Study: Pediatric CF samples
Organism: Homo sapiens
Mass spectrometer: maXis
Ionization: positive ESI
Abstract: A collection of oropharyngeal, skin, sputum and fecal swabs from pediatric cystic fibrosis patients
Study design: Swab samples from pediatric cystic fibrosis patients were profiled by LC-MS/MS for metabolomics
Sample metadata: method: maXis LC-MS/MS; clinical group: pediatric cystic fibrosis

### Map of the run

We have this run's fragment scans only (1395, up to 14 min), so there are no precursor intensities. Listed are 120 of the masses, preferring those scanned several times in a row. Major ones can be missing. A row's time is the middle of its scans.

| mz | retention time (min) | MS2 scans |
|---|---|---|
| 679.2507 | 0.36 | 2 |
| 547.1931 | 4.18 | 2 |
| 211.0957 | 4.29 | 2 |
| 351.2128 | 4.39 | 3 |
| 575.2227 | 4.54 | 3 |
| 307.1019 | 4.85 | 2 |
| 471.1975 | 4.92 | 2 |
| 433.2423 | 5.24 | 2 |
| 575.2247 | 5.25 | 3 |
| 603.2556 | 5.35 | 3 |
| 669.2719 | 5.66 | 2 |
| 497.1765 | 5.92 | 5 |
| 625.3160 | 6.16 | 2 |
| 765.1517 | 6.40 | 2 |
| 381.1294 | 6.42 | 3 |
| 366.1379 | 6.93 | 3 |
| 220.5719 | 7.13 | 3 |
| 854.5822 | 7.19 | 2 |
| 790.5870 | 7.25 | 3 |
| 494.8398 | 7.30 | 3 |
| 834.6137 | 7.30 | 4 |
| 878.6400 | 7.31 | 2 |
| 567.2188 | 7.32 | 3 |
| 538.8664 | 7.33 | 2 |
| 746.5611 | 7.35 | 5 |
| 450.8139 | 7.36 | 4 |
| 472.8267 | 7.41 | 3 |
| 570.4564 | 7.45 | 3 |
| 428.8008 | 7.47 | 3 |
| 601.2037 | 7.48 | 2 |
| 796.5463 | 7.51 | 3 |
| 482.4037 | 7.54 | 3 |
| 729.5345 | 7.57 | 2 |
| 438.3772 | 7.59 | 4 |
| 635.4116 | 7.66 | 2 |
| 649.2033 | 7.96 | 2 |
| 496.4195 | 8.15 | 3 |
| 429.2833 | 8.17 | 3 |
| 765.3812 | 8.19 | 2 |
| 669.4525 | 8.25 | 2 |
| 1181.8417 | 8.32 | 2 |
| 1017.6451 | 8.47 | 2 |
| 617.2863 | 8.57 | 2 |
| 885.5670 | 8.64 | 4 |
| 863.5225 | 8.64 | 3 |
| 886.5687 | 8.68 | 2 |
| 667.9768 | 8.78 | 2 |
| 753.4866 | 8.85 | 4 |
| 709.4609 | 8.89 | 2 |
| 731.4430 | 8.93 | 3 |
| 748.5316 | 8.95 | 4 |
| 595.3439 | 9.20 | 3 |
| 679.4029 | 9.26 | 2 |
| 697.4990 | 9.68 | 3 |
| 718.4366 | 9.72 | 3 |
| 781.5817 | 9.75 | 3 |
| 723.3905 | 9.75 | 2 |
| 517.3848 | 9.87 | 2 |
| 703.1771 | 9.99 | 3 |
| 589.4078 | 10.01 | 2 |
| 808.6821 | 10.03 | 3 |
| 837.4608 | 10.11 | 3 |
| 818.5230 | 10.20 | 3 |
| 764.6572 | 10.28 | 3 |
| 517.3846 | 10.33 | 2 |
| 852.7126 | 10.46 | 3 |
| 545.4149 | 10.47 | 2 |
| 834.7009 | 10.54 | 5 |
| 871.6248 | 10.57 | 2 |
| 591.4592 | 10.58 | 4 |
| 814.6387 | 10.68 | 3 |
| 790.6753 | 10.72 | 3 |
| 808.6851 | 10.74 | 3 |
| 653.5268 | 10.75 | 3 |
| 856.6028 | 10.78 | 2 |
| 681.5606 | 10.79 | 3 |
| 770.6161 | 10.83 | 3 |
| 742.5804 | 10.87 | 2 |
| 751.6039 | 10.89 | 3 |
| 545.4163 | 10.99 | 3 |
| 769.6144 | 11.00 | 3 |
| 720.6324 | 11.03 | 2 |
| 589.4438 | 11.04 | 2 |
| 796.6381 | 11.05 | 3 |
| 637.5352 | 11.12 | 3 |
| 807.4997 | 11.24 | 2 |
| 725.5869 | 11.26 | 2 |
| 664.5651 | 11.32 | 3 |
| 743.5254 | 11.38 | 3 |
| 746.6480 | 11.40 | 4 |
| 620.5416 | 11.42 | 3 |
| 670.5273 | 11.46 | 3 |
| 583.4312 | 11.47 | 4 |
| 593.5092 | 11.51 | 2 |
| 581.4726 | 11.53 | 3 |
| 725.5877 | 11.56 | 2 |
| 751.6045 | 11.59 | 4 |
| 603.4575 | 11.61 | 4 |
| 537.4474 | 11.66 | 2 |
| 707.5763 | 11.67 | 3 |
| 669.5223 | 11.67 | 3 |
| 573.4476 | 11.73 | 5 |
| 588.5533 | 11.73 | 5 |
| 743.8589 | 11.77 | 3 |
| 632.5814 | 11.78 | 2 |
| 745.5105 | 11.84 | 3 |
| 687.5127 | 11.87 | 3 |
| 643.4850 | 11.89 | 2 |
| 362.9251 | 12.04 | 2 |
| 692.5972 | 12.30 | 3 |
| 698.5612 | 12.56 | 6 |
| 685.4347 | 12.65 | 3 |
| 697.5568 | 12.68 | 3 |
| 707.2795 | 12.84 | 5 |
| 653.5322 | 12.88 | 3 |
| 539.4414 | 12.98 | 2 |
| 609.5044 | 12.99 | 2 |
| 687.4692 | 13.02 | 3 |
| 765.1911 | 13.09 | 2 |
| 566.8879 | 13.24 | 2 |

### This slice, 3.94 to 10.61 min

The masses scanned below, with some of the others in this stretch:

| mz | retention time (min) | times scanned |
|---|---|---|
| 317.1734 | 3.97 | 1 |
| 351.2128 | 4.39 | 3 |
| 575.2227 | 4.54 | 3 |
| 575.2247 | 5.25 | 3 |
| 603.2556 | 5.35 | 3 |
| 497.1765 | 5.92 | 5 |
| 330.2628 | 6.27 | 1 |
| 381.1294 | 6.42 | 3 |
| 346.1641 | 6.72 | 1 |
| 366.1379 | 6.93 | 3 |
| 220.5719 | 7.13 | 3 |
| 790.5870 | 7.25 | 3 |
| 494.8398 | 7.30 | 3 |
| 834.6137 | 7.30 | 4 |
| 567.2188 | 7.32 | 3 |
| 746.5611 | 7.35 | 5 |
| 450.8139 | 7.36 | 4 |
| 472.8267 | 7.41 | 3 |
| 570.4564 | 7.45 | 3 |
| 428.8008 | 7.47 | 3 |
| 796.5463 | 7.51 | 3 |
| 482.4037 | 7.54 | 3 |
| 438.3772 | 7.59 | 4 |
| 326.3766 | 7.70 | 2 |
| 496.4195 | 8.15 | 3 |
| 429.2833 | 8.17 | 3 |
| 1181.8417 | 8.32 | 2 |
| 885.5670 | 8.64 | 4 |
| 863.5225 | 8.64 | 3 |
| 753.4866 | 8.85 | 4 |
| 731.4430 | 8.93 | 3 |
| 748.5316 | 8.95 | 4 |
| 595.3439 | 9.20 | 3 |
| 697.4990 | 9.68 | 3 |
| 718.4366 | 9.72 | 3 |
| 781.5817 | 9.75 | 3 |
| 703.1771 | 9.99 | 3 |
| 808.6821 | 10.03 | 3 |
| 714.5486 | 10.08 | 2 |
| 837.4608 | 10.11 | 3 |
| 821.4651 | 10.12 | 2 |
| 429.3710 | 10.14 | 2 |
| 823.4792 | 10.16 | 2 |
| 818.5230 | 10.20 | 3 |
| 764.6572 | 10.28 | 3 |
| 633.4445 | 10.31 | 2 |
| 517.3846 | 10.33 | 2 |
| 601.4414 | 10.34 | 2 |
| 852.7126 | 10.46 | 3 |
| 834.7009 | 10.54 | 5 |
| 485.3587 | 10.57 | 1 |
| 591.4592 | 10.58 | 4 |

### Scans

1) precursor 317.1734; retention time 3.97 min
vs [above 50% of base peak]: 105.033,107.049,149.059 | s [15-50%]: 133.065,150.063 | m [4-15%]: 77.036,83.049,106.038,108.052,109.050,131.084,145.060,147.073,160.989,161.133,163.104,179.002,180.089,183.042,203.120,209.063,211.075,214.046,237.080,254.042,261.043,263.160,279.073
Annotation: Ion formula C19H25O4+; adduct and structure open. Estimated probability 0.94.
Peaks:
  83.049 C5H7O+
  105.033 C7H5O+
  107.049 C7H7O+
  109.050 C3H9O4+
  133.065 C9H9O+
  149.059 C9H9O2+

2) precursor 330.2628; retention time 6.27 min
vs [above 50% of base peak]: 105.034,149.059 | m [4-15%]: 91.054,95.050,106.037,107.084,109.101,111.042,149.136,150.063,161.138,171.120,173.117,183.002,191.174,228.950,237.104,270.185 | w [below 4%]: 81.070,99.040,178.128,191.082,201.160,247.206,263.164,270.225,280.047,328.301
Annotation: Ion formula C18H36NO4+; adduct and structure open. Estimated probability 0.99.
Peaks:
  91.054 C7H7+
  105.034 C7H5O+
  107.084 C8H11+
  109.101 C8H13+
  149.059 C9H9O2+
  173.117 C9H17O3+

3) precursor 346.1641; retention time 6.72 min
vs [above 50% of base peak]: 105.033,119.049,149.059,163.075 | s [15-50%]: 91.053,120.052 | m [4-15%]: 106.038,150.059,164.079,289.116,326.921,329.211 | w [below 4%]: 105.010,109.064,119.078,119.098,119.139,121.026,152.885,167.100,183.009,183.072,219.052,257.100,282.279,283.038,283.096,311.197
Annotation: C19H24NO5+; most likely C19H20O5 as [M+NH4]+. No structure assigned. Estimated probability 0.94.
Peaks:
  105.033 C7H5O+
  119.049 C8H7O+
  149.059 C9H9O2+
  163.075 C10H11O2+
Chance of each structure for C19H20O5 [M+NH4]+:
  2-(2-benzoyloxyethoxy)ethyl 4-methylbenzoate, Cc1ccc(C(=O)OCCOCCOC(=O)c2ccccc2)cc1 (0.39)
  Cc1cccc(C(=O)OCCOCCOC(=O)c2ccccc2)c1 (in silico) (0.04)
  other (0.57)

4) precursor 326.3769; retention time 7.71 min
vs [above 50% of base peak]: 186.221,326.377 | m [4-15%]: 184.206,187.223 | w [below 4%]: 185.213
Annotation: Ion formula C22H48N+; adduct and structure open. Estimated probability 1.00. Likely class: Organonitrogen compounds.
Peaks:
  184.206 C12H26N+
  186.221 C12H28N+
  326.377 C22H48N+ precursor

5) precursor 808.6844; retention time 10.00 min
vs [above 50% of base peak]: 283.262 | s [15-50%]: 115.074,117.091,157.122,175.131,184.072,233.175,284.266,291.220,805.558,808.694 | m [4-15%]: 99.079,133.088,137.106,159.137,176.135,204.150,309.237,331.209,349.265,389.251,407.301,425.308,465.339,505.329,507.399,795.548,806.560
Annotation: Small ions: 157.122 C9H17O2+, 117.091 C6H13O2+.

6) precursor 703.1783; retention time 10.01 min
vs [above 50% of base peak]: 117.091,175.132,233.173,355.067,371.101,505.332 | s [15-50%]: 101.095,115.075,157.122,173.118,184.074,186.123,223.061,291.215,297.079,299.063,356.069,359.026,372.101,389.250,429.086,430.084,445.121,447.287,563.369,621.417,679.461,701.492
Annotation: Small ions: 157.122 C9H17O2+, 117.091 C6H13O2+.

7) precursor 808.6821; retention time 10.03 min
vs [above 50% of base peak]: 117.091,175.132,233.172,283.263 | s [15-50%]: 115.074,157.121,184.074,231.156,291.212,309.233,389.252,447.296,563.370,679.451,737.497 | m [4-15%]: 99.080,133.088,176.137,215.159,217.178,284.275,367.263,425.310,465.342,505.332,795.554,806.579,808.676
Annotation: Best ion formula, uncertain: C45H94NO10+. A better scan would help confirm this.

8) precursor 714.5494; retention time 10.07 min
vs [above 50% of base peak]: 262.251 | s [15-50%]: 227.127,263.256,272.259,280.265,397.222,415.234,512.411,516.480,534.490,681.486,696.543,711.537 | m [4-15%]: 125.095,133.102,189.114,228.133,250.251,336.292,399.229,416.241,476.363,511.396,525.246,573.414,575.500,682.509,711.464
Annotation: Likely the lipid HexCer 34:2;O3 (C40H75NO9, [M+H]+).

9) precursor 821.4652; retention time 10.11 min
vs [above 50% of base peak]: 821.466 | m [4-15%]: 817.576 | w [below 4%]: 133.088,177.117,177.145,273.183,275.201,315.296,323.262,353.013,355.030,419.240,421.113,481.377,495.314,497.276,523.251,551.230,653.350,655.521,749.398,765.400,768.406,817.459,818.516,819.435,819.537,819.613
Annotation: Best ion formula, uncertain: C42H70NaO14+. A better scan would help confirm this.

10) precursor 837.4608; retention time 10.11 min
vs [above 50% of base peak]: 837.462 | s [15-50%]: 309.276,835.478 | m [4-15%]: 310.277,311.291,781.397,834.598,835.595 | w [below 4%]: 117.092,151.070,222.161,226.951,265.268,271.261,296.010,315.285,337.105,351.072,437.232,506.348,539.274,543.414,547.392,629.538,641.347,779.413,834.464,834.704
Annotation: Mass differences fit C4H8 to 781.397.

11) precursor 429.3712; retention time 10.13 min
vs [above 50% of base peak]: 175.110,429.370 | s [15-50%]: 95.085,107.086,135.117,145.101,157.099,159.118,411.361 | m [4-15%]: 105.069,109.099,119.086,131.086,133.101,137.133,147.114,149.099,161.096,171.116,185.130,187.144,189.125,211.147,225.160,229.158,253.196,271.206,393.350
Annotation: Ion formula C29H49O2+; adduct and structure open.

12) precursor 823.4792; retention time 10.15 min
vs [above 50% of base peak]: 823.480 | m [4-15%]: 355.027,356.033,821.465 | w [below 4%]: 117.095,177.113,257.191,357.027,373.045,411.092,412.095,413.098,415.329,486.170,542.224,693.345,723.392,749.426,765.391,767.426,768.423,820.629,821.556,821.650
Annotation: Best ion formula, uncertain: C42H72NaO14+. A better scan would help confirm this. Estimated probability 0.85.
Peaks:
  257.191 C18H25O+
  356.033 C12H13NaO11+•
  411.092 C18H19O11+
  693.345 C34H54NaO13+
  723.392 C36H60NaO13+
  768.423 C38H65NaO14+•
  823.480 C42H72NaO14+ precursor

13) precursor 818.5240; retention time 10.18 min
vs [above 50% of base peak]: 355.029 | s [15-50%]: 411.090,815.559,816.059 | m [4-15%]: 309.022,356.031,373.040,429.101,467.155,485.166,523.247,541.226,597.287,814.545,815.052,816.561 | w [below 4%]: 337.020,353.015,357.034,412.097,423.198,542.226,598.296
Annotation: Best ion formula, uncertain: C42H76NO14+. This ion alone may not settle the call. Estimated probability 0.82.
Peaks:
  309.022 C13H9O9+
  355.029 C14H11O11+
  373.040 C14H13O12+
  411.090 C18H19O11+
  429.101 C18H21O12+

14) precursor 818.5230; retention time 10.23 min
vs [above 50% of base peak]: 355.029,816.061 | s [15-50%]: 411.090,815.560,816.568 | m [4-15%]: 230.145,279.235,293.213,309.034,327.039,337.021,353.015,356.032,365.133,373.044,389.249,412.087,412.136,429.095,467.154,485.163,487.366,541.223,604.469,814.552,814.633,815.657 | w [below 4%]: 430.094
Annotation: Best ion formula, uncertain: C42H76NO14+. Estimated probability 0.61.
Peaks:
  355.029 C14H11O11+
  365.133 C29H17+
  411.090 C18H19O11+
  412.087 C17H18NO11+
  604.469 C40H62NO3+

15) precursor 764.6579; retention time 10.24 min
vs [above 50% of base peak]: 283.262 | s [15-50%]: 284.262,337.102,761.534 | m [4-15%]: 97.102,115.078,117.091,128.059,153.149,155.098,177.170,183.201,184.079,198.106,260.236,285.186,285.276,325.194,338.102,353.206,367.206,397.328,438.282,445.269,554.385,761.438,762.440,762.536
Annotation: Best ion formula, uncertain: C43H90NO9+. A better scan would help confirm this. Estimated probability 0.72.
Peaks:
  97.102 C7H13+
  117.091 C6H13O2+
  260.236 C18H30N+
  283.262 C18H35O2+
Chance of each structure for C43H86O9 [M+NH4]+:
  CCCCCCCCCCCCCCCC(=O)OCCOCCOCCOCCOCCOCCOCCOCCCCCCCCCCCCC (0.34)
  other (0.66)

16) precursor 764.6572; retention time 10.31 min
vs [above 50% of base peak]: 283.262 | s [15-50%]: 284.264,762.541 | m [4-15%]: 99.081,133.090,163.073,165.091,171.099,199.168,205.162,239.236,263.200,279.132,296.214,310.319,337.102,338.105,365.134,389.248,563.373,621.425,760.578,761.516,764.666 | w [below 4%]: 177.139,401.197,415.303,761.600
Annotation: Best ion formula, uncertain: C43H90NO9+. A better scan would help confirm this. Estimated probability 0.72.
Peaks:
  99.081 C6H11O+
  165.091 C10H13O2+
  199.168 C12H23O2+
  239.236 C16H31O+
  263.200 C17H27O2+
  283.262 C18H35O2+
  764.666 C43H90NO9+ precursor
Chance of each structure for C43H86O9 [M+NH4]+:
  CCCCCCCCCCCCCCCC(=O)OCCOCCOCCOCCOCCOCCOCCOCCCCCCCCCCCCC (0.34)
  other (0.66)

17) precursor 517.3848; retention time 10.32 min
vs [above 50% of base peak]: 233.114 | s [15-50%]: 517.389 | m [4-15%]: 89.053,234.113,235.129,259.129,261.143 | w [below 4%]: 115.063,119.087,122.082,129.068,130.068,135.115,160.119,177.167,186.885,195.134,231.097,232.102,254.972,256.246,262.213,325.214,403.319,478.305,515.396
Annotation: Best ion formula, uncertain: C30H54NaO5+. This ion alone may not settle the call. Estimated probability 0.71.
Peaks:
  233.114 C12H18NaO3+
  235.129 C12H20NaO3+
  259.129 C14H20NaO3+
  517.389 C30H54NaO5+ precursor

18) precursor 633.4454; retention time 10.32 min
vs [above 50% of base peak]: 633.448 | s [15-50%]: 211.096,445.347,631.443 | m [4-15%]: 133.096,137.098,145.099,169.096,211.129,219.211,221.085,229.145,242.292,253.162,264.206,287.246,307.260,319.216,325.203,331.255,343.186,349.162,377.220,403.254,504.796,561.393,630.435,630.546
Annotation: Best ion formula, uncertain: C39H62NaO5+. This ion alone may not settle the call.

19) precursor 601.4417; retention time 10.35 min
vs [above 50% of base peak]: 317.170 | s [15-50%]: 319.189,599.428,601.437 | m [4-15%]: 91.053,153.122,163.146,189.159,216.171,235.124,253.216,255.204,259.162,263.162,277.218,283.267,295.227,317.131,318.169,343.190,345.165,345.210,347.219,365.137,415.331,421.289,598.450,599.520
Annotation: Best ion formula, uncertain: C37H61O6+. A better scan would help confirm this. Some main peaks are unassigned, so the spectrum may be mixed.

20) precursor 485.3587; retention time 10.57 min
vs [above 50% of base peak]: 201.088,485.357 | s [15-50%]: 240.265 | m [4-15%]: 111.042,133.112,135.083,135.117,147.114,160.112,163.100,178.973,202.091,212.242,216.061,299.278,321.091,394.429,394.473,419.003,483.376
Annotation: C29H50NaO4+; most likely C29H50O4 as [M+Na]+. No structure assigned. This ion alone may not settle the call. Estimated probability 0.91.
Peaks:
  135.117 C10H15+
  201.088 C11H14NaO2+
  485.357 C29H50NaO4+ precursor

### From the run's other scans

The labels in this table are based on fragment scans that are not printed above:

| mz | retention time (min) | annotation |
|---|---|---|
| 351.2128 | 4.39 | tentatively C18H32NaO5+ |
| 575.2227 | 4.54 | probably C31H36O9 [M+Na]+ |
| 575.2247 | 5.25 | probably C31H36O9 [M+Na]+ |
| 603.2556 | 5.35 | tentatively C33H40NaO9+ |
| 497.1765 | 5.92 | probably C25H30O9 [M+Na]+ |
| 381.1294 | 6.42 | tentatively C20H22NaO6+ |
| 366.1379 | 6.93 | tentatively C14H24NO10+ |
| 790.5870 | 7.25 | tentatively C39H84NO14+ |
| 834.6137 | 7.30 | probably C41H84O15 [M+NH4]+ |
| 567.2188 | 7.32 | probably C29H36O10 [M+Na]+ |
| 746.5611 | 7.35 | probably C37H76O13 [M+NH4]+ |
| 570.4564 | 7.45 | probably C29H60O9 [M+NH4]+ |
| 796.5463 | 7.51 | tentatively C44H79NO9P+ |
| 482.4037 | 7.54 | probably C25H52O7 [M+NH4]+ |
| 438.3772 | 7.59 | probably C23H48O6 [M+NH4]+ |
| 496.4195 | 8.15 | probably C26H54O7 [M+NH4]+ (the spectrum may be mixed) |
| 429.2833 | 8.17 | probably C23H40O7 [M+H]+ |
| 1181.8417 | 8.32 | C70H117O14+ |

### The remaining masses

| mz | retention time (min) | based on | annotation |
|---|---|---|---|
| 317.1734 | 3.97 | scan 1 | C19H25O4+ |
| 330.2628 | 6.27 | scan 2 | C18H36NO4+ |
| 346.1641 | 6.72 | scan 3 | probably C19H20O5 [M+NH4]+ |
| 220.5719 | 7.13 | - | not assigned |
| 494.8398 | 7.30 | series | likely an ethoxylated polymer, in a series 44.026 Da apart in neutral mass |
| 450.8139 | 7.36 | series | likely an ethoxylated polymer, in a series 44.026 Da apart in neutral mass |
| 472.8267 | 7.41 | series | likely an ethoxylated polymer, in a series 44.026 Da apart in neutral mass |
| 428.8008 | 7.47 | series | likely an ethoxylated polymer, in a series 44.026 Da apart in neutral mass |
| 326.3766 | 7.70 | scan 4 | C22H48N+ |
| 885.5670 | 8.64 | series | likely an ethoxylated polymer, in a series 44.026 Da apart in neutral mass |
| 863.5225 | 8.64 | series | likely an ethoxylated polymer, in a series 44.026 Da apart in neutral mass |
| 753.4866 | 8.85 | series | likely an ethoxylated polymer, in a series 44.026 Da apart in neutral mass |
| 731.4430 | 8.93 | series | likely an ethoxylated polymer, in a series 44.026 Da apart in neutral mass |
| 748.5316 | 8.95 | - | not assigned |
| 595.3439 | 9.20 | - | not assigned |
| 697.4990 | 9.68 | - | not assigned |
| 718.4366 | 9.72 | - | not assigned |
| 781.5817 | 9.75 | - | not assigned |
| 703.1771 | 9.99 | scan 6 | not assigned |
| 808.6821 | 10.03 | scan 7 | tentatively C45H94NO10+ |
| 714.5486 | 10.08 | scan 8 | likely HexCer 34:2;O3, C40H75NO9 [M+H]+ |
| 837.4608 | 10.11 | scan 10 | not assigned |
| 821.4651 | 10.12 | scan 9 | tentatively C42H70NaO14+ |
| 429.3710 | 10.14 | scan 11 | probably C29H49O2+ |
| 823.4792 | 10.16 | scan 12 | tentatively C42H72NaO14+ |
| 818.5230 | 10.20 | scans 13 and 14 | tentatively C42H76NO14+ |
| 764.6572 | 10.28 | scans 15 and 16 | tentatively C43H90NO9+ |
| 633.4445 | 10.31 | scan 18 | tentatively C39H62NaO5+ |
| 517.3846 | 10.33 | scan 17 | tentatively C30H54NaO5+ |
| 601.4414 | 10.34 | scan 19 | tentatively C37H61O6+ (the spectrum may be mixed) |
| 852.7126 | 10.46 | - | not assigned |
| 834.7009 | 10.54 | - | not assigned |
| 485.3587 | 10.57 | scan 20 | probably C29H50O4 [M+Na]+ |
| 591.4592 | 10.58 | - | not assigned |